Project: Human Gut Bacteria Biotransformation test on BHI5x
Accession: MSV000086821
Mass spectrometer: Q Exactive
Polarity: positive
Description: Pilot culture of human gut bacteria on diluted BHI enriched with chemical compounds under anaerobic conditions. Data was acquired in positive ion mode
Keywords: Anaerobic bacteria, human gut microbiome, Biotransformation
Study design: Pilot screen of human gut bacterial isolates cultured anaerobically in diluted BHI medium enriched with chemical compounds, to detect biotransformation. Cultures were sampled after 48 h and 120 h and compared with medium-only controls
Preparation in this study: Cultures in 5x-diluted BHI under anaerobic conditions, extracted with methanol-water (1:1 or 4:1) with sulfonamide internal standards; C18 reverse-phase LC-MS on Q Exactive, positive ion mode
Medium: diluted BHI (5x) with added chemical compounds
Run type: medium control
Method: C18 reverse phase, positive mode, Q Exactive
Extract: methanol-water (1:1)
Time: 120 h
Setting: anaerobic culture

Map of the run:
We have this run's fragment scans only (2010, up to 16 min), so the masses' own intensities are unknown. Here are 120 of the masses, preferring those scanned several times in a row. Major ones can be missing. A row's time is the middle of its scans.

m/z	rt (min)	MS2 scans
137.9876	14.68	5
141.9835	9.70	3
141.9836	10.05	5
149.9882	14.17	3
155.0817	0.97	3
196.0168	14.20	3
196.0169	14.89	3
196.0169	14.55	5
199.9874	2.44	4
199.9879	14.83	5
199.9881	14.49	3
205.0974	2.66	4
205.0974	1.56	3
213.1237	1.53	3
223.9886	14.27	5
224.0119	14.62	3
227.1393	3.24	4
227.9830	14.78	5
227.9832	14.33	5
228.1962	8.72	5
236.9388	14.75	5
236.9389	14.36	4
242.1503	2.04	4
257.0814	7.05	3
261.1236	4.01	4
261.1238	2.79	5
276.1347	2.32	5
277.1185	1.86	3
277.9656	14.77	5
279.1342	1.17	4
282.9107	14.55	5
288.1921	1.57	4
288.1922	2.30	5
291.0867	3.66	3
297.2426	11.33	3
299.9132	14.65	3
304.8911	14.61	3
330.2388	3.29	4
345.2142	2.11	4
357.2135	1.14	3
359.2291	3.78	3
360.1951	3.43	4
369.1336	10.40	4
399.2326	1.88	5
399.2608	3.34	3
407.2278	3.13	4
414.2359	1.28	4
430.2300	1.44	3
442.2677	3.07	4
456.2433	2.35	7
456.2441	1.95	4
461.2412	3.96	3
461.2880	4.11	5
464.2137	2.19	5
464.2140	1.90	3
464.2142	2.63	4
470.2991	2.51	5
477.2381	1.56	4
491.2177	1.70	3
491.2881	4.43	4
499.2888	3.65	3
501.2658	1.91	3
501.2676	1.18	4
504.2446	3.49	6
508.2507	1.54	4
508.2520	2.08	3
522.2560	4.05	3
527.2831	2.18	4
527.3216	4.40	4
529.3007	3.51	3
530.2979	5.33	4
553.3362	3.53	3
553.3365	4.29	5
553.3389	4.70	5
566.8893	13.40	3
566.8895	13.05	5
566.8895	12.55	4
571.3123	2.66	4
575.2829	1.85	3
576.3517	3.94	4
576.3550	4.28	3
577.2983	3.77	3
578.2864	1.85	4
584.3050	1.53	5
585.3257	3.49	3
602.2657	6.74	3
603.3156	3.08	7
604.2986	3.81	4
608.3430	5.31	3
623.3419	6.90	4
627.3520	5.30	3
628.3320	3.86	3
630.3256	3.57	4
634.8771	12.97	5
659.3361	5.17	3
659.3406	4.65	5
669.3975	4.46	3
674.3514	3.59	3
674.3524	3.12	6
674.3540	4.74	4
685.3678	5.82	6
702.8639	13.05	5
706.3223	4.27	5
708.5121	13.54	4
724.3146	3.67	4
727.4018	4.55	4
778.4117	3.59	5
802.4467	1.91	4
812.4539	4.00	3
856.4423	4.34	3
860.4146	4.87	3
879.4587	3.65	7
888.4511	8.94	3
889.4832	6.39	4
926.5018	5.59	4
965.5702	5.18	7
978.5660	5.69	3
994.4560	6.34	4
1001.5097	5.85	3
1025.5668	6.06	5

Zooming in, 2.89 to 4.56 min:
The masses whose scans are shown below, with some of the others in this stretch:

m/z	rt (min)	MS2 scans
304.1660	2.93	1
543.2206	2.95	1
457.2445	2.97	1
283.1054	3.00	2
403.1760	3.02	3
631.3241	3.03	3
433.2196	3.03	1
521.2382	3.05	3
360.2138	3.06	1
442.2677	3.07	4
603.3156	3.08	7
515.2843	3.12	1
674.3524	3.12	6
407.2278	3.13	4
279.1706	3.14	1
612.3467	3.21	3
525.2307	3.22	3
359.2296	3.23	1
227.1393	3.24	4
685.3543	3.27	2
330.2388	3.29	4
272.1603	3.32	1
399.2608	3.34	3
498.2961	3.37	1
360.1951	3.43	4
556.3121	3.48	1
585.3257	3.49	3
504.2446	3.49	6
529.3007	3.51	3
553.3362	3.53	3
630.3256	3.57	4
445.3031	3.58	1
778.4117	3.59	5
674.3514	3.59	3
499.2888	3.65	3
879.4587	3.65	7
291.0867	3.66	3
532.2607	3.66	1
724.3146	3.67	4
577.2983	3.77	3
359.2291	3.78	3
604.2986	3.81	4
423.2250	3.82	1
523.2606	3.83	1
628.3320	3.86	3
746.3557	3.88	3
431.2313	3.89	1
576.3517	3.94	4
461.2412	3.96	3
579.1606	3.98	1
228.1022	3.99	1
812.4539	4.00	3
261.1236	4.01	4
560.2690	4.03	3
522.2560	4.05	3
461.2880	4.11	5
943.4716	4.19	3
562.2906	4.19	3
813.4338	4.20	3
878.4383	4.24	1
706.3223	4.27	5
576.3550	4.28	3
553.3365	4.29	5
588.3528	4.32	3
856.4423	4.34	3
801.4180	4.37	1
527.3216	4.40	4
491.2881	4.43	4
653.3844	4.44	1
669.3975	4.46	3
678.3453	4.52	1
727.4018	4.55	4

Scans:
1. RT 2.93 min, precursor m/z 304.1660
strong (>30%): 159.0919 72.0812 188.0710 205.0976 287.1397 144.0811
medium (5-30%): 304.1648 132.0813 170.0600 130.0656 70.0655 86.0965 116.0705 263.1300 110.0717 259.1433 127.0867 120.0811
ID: Tentative: Val-trp (C16H21N3O3, [M+H]+), c1cccc2[nH]cc(CC(NC(=O)C(N)C(C)C)C(=O)O)c12, or a close isomer.
Assigned peaks: m/z 304.1648 C16H22N3O3+ precursor; m/z 287.1397 C16H19N2O3+; m/z 205.0976 C11H13N2O2+; m/z 188.0710 C11H10NO2+; m/z 170.0600 C11H8NO+; m/z 159.0919 C10H11N2+; m/z 144.0811 C10H10N+; m/z 132.0813 C9H10N+; m/z 130.0656 C9H8N+; m/z 127.0867 C6H11N2O+; m/z 120.0811 C8H10N+; m/z 116.0705 C5H10NO2+; m/z 110.0717 C5H8N3+; m/z 86.0965 C5H12N+; m/z 72.0812 C4H10N+; m/z 70.0655 C4H8N+

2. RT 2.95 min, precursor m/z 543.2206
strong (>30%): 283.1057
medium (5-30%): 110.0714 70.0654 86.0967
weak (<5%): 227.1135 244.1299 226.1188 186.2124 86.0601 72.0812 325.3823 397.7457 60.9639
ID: Ion formula probably C28H32N4NaO6+. This ion alone may not settle the call. Confidence 0.59.
Assigned peaks: m/z 283.1057 C14H16N2NaO3+; m/z 244.1299 C10H18N3O4+; m/z 227.1135 C9H15N4O3+; m/z 110.0714 C5H8N3+; m/z 86.0967 C5H12N+; m/z 70.0654 C4H8N+

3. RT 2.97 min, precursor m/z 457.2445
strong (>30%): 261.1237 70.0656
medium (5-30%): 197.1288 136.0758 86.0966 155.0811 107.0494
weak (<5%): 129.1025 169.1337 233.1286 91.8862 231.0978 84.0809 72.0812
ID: Tentatively Mabetailiamide, CC(C)C1NC(=O)C2CCCN2C(=O)C(Cc2ccc(O)cc2)NC(=O)C2CCCN2C1=O or a related isomer (C24H32N4O5, [M+H]+). Confidence 0.58. Likely class: Carboxylic acids and derivatives.
Assigned peaks: m/z 261.1237 C14H17N2O3+; m/z 233.1286 C13H17N2O2+; m/z 197.1288 C10H17N2O2+; m/z 169.1337 C9H17N2O+; m/z 155.0811 C7H11N2O2+; m/z 136.0758 C8H10NO+; m/z 129.1025 C6H13N2O+; m/z 107.0494 C7H7O+; m/z 86.0966 C5H12N+; m/z 70.0656 C4H8N+

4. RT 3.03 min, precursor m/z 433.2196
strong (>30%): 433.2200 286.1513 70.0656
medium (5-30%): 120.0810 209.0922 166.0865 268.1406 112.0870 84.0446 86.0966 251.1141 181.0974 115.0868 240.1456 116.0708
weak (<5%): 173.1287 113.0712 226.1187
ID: C20H29N6O5+; most likely C20H28N6O5 as [M+H]+. No structure assigned. Confidence 0.85.
Structure candidates, most likely first: N=C(N)NCCCC(NC(=O)C1CCC(=O)N1)C(=O)NC(Cc1ccccc1)C(=O)O as [M+H]+ (in silico) 0.16; Glu-Arg-Phe, NC(N)=NCCCC(NC(=O)C(N)CCC(=O)O)C(=O)NC(Cc1ccccc1)C(=O)O as [M+H-H2O]+ 0.05; other 0.79
Assigned peaks: m/z 433.2200 C20H29N6O5+ precursor; m/z 286.1513 C11H20N5O4+; m/z 268.1406 C11H18N5O3+; m/z 251.1141 C11H15N4O3+; m/z 240.1456 C10H18N5O2+; m/z 226.1187 C10H16N3O3+; m/z 209.0922 C10H13N2O3+; m/z 181.0974 C9H13N2O2+; m/z 173.1287 C8H17N2O2+; m/z 166.0865 C9H12NO2+; m/z 120.0810 C8H10N+; m/z 116.0708 C5H10NO2+; m/z 115.0868 C5H11N2O+; m/z 113.0712 C5H9N2O+; m/z 112.0870 C5H10N3+; m/z 86.0966 C5H12N+; m/z 84.0446 C4H6NO+; m/z 70.0656 C4H8N+

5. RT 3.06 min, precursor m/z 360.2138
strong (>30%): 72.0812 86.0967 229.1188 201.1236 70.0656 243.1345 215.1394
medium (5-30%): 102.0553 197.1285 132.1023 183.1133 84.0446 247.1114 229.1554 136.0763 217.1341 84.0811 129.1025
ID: C16H30N3O6+; most likely C16H29N3O6 as [M+H]+. No structure assigned. Confidence 0.98.
Structure candidates for C16H29N3O6 [M+H]+, most likely first: Val-Glu-Leu, CC(C)CC(NC(=O)C(CCC(=O)O)NC(=O)C(N)C(C)C)C(=O)O 0.06; Glu-Val-Leu, CC(C)CC(NC(=O)C(NC(=O)C(N)CCC(=O)O)C(C)C)C(=O)O 0.04; other 0.90
Assigned peaks: m/z 243.1345 C11H19N2O4+; m/z 229.1554 C11H21N2O3+; m/z 229.1188 C10H17N2O4+; m/z 217.1341 C13H17N2O+; m/z 215.1394 C10H19N2O3+; m/z 201.1236 C9H17N2O3+; m/z 197.1285 C10H17N2O2+; m/z 183.1133 C9H15N2O2+; m/z 136.0763 C8H10NO+; m/z 132.1023 C6H14NO2+; m/z 129.1025 C6H13N2O+; m/z 102.0553 C4H8NO2+; m/z 86.0967 C5H12N+; m/z 84.0811 C5H10N+; m/z 84.0446 C4H6NO+; m/z 72.0812 C4H10N+; m/z 70.0656 C4H8N+

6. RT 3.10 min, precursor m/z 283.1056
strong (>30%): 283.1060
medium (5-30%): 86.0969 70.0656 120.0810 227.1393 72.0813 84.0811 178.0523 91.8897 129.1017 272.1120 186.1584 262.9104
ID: [M+Na]+ of C14H16N2O3: cyclo(tyrosyl-prolyl), O=C1NC(Cc2ccc(O)cc2)C(=O)N2CCCC12, or an isomer much like it. Confidence 0.93. Likely class: Carboxylic acids and derivatives. This ion alone may not settle the call.
Assigned peaks: m/z 283.1060 C14H16N2NaO3+ precursor; m/z 129.1017 C6H13N2O+; m/z 120.0810 C8H10N+; m/z 86.0969 C5H12N+; m/z 84.0811 C5H10N+; m/z 72.0813 C4H10N+; m/z 70.0656 C4H8N+

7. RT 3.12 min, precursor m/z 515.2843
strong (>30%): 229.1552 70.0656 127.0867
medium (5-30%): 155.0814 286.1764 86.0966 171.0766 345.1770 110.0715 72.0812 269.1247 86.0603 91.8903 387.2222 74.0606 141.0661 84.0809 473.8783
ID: Ion formula probably C22H39N6O8+. Confidence 0.74.
Assigned peaks: m/z 345.1770 C14H25N4O6+; m/z 286.1764 C13H24N3O4+; m/z 269.1247 C11H17N4O4+; m/z 229.1552 C11H21N2O3+; m/z 171.0766 C7H11N2O3+; m/z 155.0814 C7H11N2O2+; m/z 141.0661 C6H9N2O2+; m/z 127.0867 C6H11N2O+; m/z 110.0715 C5H8N3+; m/z 86.0966 C5H12N+; m/z 86.0603 C4H8NO+; m/z 84.0809 C5H10N+; m/z 74.0606 C3H8NO+; m/z 72.0812 C4H10N+; m/z 70.0656 C4H8N+

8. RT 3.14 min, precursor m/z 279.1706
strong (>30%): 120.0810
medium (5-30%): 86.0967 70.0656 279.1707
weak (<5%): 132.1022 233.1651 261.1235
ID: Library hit: H-Phe-Leu-OH; C15H22N2O3; [M+H]+; c1(CC(N)C(=O)NC(CC(C)C)C(=O)O)ccccc1. The spectrum does not separate it from Phenylalanylisoleucine (CCC(C)C(NC(=O)C(N)Cc1ccccc1)C(=O)O).
Assigned peaks: m/z 279.1707 C15H23N2O3+ precursor; m/z 233.1651 C14H21N2O+; m/z 132.1022 C6H14NO2+; m/z 120.0810 C8H10N+; m/z 86.0967 C5H12N+; m/z 70.0656 C4H8N+

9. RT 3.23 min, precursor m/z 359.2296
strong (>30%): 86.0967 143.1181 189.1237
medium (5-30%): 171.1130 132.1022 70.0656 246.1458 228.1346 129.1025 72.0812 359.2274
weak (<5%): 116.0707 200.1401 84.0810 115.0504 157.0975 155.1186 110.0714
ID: C16H31N4O5+; most likely C16H30N4O5 as [M+H]+. No structure assigned. Confidence 0.98. Likely class: Polypeptides.
Assigned peaks: m/z 359.2274 C16H31N4O5+ precursor; m/z 246.1458 C10H20N3O4+; m/z 228.1346 C10H18N3O3+; m/z 189.1237 C8H17N2O3+; m/z 171.1130 C8H15N2O2+; m/z 143.1181 C7H15N2O+; m/z 132.1022 C6H14NO2+; m/z 129.1025 C6H13N2O+; m/z 116.0707 C5H10NO2+; m/z 86.0967 C5H12N+; m/z 72.0812 C4H10N+; m/z 70.0656 C4H8N+

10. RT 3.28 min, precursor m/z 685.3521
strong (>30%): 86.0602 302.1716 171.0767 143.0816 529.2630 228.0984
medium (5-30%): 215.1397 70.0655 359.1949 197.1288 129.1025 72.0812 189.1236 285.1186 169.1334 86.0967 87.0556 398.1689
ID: Fragments with one fitting formula: 171.0767 C7H11N2O3+, 143.0816 C6H11N2O2+, 129.1025 C6H13N2O+, 87.0556 C3H7N2O+, 86.0967 C5H12N+, 86.0602 C4H8NO+, 72.0812 C4H10N+, 70.0655 C4H8N+. Possible markers: 70.0655 (proline immonium). No formula scored well. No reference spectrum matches.

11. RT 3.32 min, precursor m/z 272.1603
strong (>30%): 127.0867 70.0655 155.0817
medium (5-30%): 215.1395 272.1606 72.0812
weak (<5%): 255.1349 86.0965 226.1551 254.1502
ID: Composition C12H22N3O4+; not identified further. Confidence 1.00. Likely class: Polypeptides.
Assigned peaks: m/z 272.1606 C12H22N3O4+ precursor; m/z 215.1395 C10H19N2O3+; m/z 155.0817 C7H11N2O2+; m/z 127.0867 C6H11N2O+; m/z 72.0812 C4H10N+; m/z 70.0655 C4H8N+

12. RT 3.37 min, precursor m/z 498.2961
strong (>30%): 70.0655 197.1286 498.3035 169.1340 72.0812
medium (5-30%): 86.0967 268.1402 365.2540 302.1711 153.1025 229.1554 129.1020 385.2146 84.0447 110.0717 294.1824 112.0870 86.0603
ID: Fragments with one fitting formula: 169.1340 C9H17N2O+, 153.1025 C8H13N2O+, 112.0870 C5H10N3+, 110.0717 C5H8N3+, 86.0967 C5H12N+, 86.0603 C4H8NO+, 84.0447 C4H6NO+, 72.0812 C4H10N+, 70.0655 C4H8N+. Possible markers: 86.0967 (leucine or isoleucine immonium), 70.0655 (proline immonium). No formula scored well. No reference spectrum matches.

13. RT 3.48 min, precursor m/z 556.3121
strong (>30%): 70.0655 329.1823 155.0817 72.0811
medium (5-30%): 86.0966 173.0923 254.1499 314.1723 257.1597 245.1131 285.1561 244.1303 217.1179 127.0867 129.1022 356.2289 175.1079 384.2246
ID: Fragments with one fitting formula: 173.0923 C7H13N2O3+, 155.0817 C7H11N2O2+, 129.1022 C6H13N2O+, 127.0867 C6H11N2O+, 86.0966 C5H12N+, 72.0811 C4H10N+, 70.0655 C4H8N+. Possible markers: 86.0966 (leucine or isoleucine immonium), 70.0655 (proline immonium). No formula scored well. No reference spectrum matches.

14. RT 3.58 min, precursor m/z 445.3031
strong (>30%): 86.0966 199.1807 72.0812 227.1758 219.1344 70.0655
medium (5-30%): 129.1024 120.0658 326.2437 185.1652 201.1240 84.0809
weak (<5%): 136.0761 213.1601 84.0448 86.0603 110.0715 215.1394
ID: C21H41N4O6+; most likely C21H40N4O6 as [M+H]+. No structure assigned. Confidence 0.96.
Assigned peaks: m/z 326.2437 C17H32N3O3+; m/z 227.1758 C12H23N2O2+; m/z 219.1344 C9H19N2O4+; m/z 213.1601 C11H21N2O2+; m/z 201.1240 C9H17N2O3+; m/z 199.1807 C11H23N2O+; m/z 185.1652 C10H21N2O+; m/z 136.0761 C8H10NO+; m/z 129.1024 C6H13N2O+; m/z 120.0658 C4H10NO3+; m/z 86.0966 C5H12N+; m/z 84.0809 C5H10N+; m/z 72.0812 C4H10N+; m/z 70.0655 C4H8N+

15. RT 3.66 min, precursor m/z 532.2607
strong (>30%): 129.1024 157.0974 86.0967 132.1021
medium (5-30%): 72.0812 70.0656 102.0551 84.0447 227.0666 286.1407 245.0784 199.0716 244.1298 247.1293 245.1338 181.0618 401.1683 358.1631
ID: C22H38N5O10+; most likely C22H37N5O10 as [M+H]+. No structure assigned. Confidence 1.00. Likely class: Carboxylic acids and derivatives.
Structure candidates for C22H37N5O10 [M+H]+, most likely first: CC(C)CC(NC(=O)C(CC(=O)O)NC(=O)C(CCC(=O)O)NC(=O)C(NC(=O)CN)C(C)C)C(=O)O (in silico) 0.17; other 0.83
Assigned peaks: m/z 286.1407 C12H20N3O5+; m/z 247.1293 C10H19N2O5+; m/z 245.1338 C19H17+; m/z 244.1298 C10H18N3O4+; m/z 227.0666 C9H11N2O5+; m/z 199.0716 C8H11N2O4+; m/z 181.0618 C8H9N2O3+; m/z 157.0974 C7H13N2O2+; m/z 132.1021 C6H14NO2+; m/z 129.1024 C6H13N2O+; m/z 102.0551 C4H8NO2+; m/z 86.0967 C5H12N+; m/z 84.0447 C4H6NO+; m/z 72.0812 C4H10N+; m/z 70.0656 C4H8N+

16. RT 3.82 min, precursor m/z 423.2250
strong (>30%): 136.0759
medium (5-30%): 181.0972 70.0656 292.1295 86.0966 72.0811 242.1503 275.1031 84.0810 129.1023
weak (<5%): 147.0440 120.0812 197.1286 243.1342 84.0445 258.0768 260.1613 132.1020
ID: Tentatively Tyr-Gln-Leu, CC(C)CC(NC(=O)C(CCC(N)=O)NC(=O)C(N)Cc1ccc(O)cc1)C(=O)O or a related isomer (C20H30N4O6, [M+H]+). Confidence 0.52.
Structure candidates for C20H30N4O6 [M+H]+, most likely first: Tyr-Gln-Leu, CC(C)CC(NC(=O)C(CCC(N)=O)NC(=O)C(N)Cc1ccc(O)cc1)C(=O)O 0.34; Tyr-Gln-Ile, CCC(C)C(NC(=O)C(CCC(N)=O)NC(=O)C(N)Cc1ccc(O)cc1)C(=O)O 0.11; other 0.55
Assigned peaks: m/z 292.1295 C14H18N3O4+; m/z 275.1031 C14H15N2O4+; m/z 243.1342 C11H19N2O4+; m/z 242.1503 C11H20N3O3+; m/z 197.1286 C10H17N2O2+; m/z 181.0972 C9H13N2O2+; m/z 147.0440 C9H7O2+; m/z 136.0759 C8H10NO+; m/z 129.1023 C6H13N2O+; m/z 120.0812 C8H10N+; m/z 86.0966 C5H12N+; m/z 84.0810 C5H10N+; m/z 72.0811 C4H10N+; m/z 70.0656 C4H8N+

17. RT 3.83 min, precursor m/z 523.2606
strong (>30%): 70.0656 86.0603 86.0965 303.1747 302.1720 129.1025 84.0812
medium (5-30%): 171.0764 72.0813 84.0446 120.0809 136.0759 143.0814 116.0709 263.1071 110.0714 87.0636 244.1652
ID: Fragments with one fitting formula: 171.0764 C7H11N2O3+, 143.0814 C6H11N2O2+, 136.0759 C8H10NO+, 129.1025 C6H13N2O+, 120.0809 C8H10N+, 116.0709 C5H10NO2+, 110.0714 C5H8N3+, 86.0965 C5H12N+, 86.0603 C4H8NO+, 84.0812 C5H10N+, 84.0446 C4H6NO+, 72.0813 C4H10N+, 70.0656 C4H8N+. Possible markers: 136.0759 (tyrosine immonium), 120.0809 (phenylalanine immonium), 86.0965 (leucine or isoleucine immonium). No formula scored well. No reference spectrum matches.

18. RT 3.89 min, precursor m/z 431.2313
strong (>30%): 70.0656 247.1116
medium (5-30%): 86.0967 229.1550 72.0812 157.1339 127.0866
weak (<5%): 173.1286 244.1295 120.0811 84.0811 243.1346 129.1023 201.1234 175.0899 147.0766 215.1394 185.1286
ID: C19H35N4O5S+; most likely C19H34N4O5S as [M+H]+. No structure assigned. Confidence 0.97.
Assigned peaks: m/z 247.1116 C10H19N2O3S+; m/z 244.1295 C10H18N3O4+; m/z 229.1550 C11H21N2O3+; m/z 173.1286 C8H17N2O2+; m/z 157.1339 C8H17N2O+; m/z 127.0866 C6H11N2O+; m/z 120.0811 C8H10N+; m/z 86.0967 C5H12N+; m/z 72.0812 C4H10N+; m/z 70.0656 C4H8N+

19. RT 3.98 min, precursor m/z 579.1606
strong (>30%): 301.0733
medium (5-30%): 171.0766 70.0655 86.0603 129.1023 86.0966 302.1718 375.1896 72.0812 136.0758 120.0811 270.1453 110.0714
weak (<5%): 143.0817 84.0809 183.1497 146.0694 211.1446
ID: Fragments with one fitting formula: 171.0766 C7H11N2O3+, 136.0758 C8H10NO+, 129.1023 C6H13N2O+, 120.0811 C8H10N+, 110.0714 C5H8N3+, 86.0966 C5H12N+, 86.0603 C4H8NO+, 72.0812 C4H10N+, 70.0655 C4H8N+. Possible markers: 70.0655 (proline immonium). No formula scored well. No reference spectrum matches.

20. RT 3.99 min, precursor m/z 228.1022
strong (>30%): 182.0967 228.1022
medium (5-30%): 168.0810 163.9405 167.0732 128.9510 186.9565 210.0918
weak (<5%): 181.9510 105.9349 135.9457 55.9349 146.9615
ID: Composition C14H14NO2+; not identified further. Confidence 1.00.
Structure candidates for C14H13NO2 [M+H]+, most likely first: 5-(1H-indol-3-yl)-3-methylpenta-2,4-dienoic acid, CC(C=Cc1c[nH]c2ccccc12)=CC(=O)O 0.10; 3,3a,4,5,10,10b-hexahydrofuro[2,3-a]carbazol-2-one, O=C1CC2CCc3c([nH]c4ccccc34)C2O1 0.03; other 0.87
Assigned peaks: m/z 228.1022 C14H14NO2+ precursor; m/z 210.0918 C14H12NO+; m/z 182.0967 C13H12N+; m/z 168.0810 C12H10N+

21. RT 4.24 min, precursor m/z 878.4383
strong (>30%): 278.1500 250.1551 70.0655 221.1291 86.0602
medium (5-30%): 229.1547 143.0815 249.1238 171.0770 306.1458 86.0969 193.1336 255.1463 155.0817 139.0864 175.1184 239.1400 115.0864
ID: Fragments with one fitting formula: 171.0770 C7H11N2O3+, 155.0817 C7H11N2O2+, 143.0815 C6H11N2O2+, 139.0864 C7H11N2O+, 115.0864 C5H11N2O+, 86.0969 C5H12N+, 86.0602 C4H8NO+, 70.0655 C4H8N+. Possible markers: 70.0655 (proline immonium). No formula scored well. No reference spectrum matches.

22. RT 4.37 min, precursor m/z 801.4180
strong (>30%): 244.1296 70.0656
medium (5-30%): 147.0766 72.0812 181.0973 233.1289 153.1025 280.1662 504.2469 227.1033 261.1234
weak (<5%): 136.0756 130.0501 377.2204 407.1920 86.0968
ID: Fragments with one fitting formula: 153.1025 C8H13N2O+, 147.0766 C5H11N2O3+, 72.0812 C4H10N+, 70.0656 C4H8N+. Possible markers: 70.0656 (proline immonium). No formula scored well. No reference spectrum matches.

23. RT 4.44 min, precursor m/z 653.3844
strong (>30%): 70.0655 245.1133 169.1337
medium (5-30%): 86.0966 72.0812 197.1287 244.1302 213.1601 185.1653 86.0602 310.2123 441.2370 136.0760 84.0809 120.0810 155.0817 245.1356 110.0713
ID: Tentatively CC(C)CC(NC(=O)C(N)C(C)C)C(=O)N1CCCC1C(=O)NC(C(=O)N1CCCC1C(=O)NC(CCC(=O)O)C(=O)O)C(C)C or a related isomer (C31H52N6O9, [M+H]+). Confidence 0.52.
Assigned peaks: m/z 310.2123 C16H28N3O3+; m/z 245.1133 C10H17N2O5+; m/z 244.1302 C10H18N3O4+; m/z 213.1601 C11H21N2O2+; m/z 197.1287 C10H17N2O2+; m/z 185.1653 C10H21N2O+; m/z 169.1337 C9H17N2O+; m/z 155.0817 C7H11N2O2+; m/z 136.0760 C8H10NO+; m/z 120.0810 C8H10N+; m/z 110.0713 C5H8N3+; m/z 86.0966 C5H12N+; m/z 86.0602 C4H8NO+; m/z 84.0809 C5H10N+; m/z 72.0812 C4H10N+; m/z 70.0655 C4H8N+

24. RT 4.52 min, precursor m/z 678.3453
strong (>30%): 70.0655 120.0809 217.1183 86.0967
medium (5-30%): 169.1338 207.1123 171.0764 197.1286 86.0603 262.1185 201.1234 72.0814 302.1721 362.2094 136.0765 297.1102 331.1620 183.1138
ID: Ion formula probably C31H48N7O10+. The call may need more than this one scan. Confidence 0.63.
Structure candidates for C31H47N7O10 [M+H]+, most likely first: CC(NC(=O)C1CCCN1C(=O)C(CO)NC(=O)C(NC(=O)CN)C(C)C)C(=O)NC(C(=O)NC(Cc1ccccc1)C(=O)O)C(C)O (in silico) 0.10; other 0.90
Assigned peaks: m/z 362.2094 C20H24N7+; m/z 331.1620 C13H23N4O6+; m/z 297.1102 C14H13N6O2+; m/z 262.1185 C13H16N3O3+; m/z 217.1183 C9H17N2O4+; m/z 207.1123 C11H15N2O2+; m/z 201.1234 C9H17N2O3+; m/z 197.1286 C10H17N2O2+; m/z 183.1138 C9H15N2O2+; m/z 171.0764 C7H11N2O3+; m/z 169.1338 C9H17N2O+; m/z 136.0765 C8H10NO+; m/z 120.0809 C8H10N+; m/z 86.0967 C5H12N+; m/z 86.0603 C4H8NO+; m/z 72.0814 C4H10N+; m/z 70.0655 C4H8N+

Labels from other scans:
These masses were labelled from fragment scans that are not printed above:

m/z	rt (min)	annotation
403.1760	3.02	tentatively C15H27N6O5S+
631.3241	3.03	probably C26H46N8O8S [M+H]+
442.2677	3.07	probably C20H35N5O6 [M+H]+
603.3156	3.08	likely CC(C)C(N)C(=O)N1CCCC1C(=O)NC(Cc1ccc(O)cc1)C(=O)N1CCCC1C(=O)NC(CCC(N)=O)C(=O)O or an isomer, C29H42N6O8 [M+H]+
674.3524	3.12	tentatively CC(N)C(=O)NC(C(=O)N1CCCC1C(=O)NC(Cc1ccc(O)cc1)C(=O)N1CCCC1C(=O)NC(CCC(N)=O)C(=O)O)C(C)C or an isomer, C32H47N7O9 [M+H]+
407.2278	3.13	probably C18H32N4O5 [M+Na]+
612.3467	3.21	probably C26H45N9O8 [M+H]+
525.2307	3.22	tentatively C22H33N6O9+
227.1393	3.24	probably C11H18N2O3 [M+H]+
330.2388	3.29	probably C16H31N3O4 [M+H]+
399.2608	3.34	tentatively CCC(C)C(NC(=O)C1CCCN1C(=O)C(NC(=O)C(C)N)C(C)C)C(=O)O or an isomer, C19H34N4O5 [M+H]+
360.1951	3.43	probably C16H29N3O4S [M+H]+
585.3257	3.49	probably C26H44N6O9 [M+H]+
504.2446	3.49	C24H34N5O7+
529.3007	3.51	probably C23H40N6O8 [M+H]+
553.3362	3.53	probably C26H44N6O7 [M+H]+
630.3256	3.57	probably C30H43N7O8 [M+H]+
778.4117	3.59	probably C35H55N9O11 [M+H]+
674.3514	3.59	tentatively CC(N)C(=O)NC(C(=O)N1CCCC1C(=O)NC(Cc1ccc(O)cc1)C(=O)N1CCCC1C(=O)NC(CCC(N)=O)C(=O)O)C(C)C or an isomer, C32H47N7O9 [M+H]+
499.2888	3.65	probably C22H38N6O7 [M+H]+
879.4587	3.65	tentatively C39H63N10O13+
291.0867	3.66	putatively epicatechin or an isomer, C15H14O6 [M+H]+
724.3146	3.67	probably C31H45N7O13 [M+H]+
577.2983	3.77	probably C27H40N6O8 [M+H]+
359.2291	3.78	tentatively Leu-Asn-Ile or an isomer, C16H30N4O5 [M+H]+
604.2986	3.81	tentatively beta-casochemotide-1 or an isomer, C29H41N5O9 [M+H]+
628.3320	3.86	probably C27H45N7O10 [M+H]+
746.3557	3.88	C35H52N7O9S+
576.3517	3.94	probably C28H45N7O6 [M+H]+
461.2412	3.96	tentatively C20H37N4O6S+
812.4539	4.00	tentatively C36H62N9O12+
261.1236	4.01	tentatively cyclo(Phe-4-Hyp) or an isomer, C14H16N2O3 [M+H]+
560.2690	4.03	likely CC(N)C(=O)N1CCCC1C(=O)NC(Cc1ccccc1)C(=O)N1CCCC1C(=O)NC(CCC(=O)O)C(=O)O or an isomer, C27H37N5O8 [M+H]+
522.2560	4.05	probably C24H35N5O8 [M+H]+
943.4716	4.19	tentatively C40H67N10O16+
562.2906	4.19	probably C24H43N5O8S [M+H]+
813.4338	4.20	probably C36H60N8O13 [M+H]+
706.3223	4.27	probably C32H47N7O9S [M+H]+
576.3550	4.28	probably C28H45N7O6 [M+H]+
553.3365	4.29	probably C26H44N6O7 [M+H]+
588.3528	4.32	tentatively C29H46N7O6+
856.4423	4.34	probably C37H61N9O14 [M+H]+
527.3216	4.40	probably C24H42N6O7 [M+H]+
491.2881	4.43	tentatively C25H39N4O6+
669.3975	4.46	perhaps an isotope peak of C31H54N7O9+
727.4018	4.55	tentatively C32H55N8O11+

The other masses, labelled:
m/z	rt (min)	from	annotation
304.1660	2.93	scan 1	tentatively Val-trp or an isomer, C16H21N3O3 [M+H]+
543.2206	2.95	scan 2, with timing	probably [2M+Na]+ of the molecule that gives 283.1054 (likely cyclo(tyrosyl-prolyl) or an isomer)
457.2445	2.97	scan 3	tentatively Mabetailiamide or an isomer, C24H32N4O5 [M+H]+
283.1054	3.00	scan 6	likely cyclo(tyrosyl-prolyl) or an isomer, C14H16N2O3 [M+Na]+
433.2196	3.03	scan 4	probably C20H28N6O5 [M+H]+
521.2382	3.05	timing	probably [2M+H]+ of the molecule that gives 283.1054 (likely cyclo(tyrosyl-prolyl) or an isomer)
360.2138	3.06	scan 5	probably C16H29N3O6 [M+H]+
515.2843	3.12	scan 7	tentatively C22H39N6O8+
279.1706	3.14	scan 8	putatively H-Phe-Leu-OH or an isomer, C15H22N2O3 [M+H]+
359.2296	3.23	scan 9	probably C16H30N4O5 [M+H]+
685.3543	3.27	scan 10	unassigned
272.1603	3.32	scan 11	C12H22N3O4+
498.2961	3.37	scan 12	unassigned
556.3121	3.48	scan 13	unassigned
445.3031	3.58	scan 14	probably C21H40N4O6 [M+H]+
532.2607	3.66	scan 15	probably C22H37N5O10 [M+H]+
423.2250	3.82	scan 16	tentatively Tyr-Gln-Leu or an isomer, C20H30N4O6 [M+H]+
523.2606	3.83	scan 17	unassigned
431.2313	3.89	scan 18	probably C19H34N4O5S [M+H]+
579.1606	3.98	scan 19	unassigned
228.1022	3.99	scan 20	C14H14NO2+
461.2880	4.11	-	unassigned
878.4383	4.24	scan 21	unassigned
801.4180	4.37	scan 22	unassigned
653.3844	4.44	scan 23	tentatively CC(C)CC(NC(=O)C(N)C(C)C)C(=O)N1CCCC1C(=O)NC(C(=O)N1CCCC1C(=O)NC(CCC(=O)O)C(=O)O)C(C)C or an isomer, C31H52N6O9 [M+H]+
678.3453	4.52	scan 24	tentatively C31H48N7O10+

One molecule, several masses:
- At 3.00 min, 3 masses probably come from one molecule, likely cyclo(tyrosyl-prolyl) or an isomer (C14H16N2O3): 283.1054 [M+Na]+, 521.2382 [2M+H]+ and 543.2206 [2M+Na]+.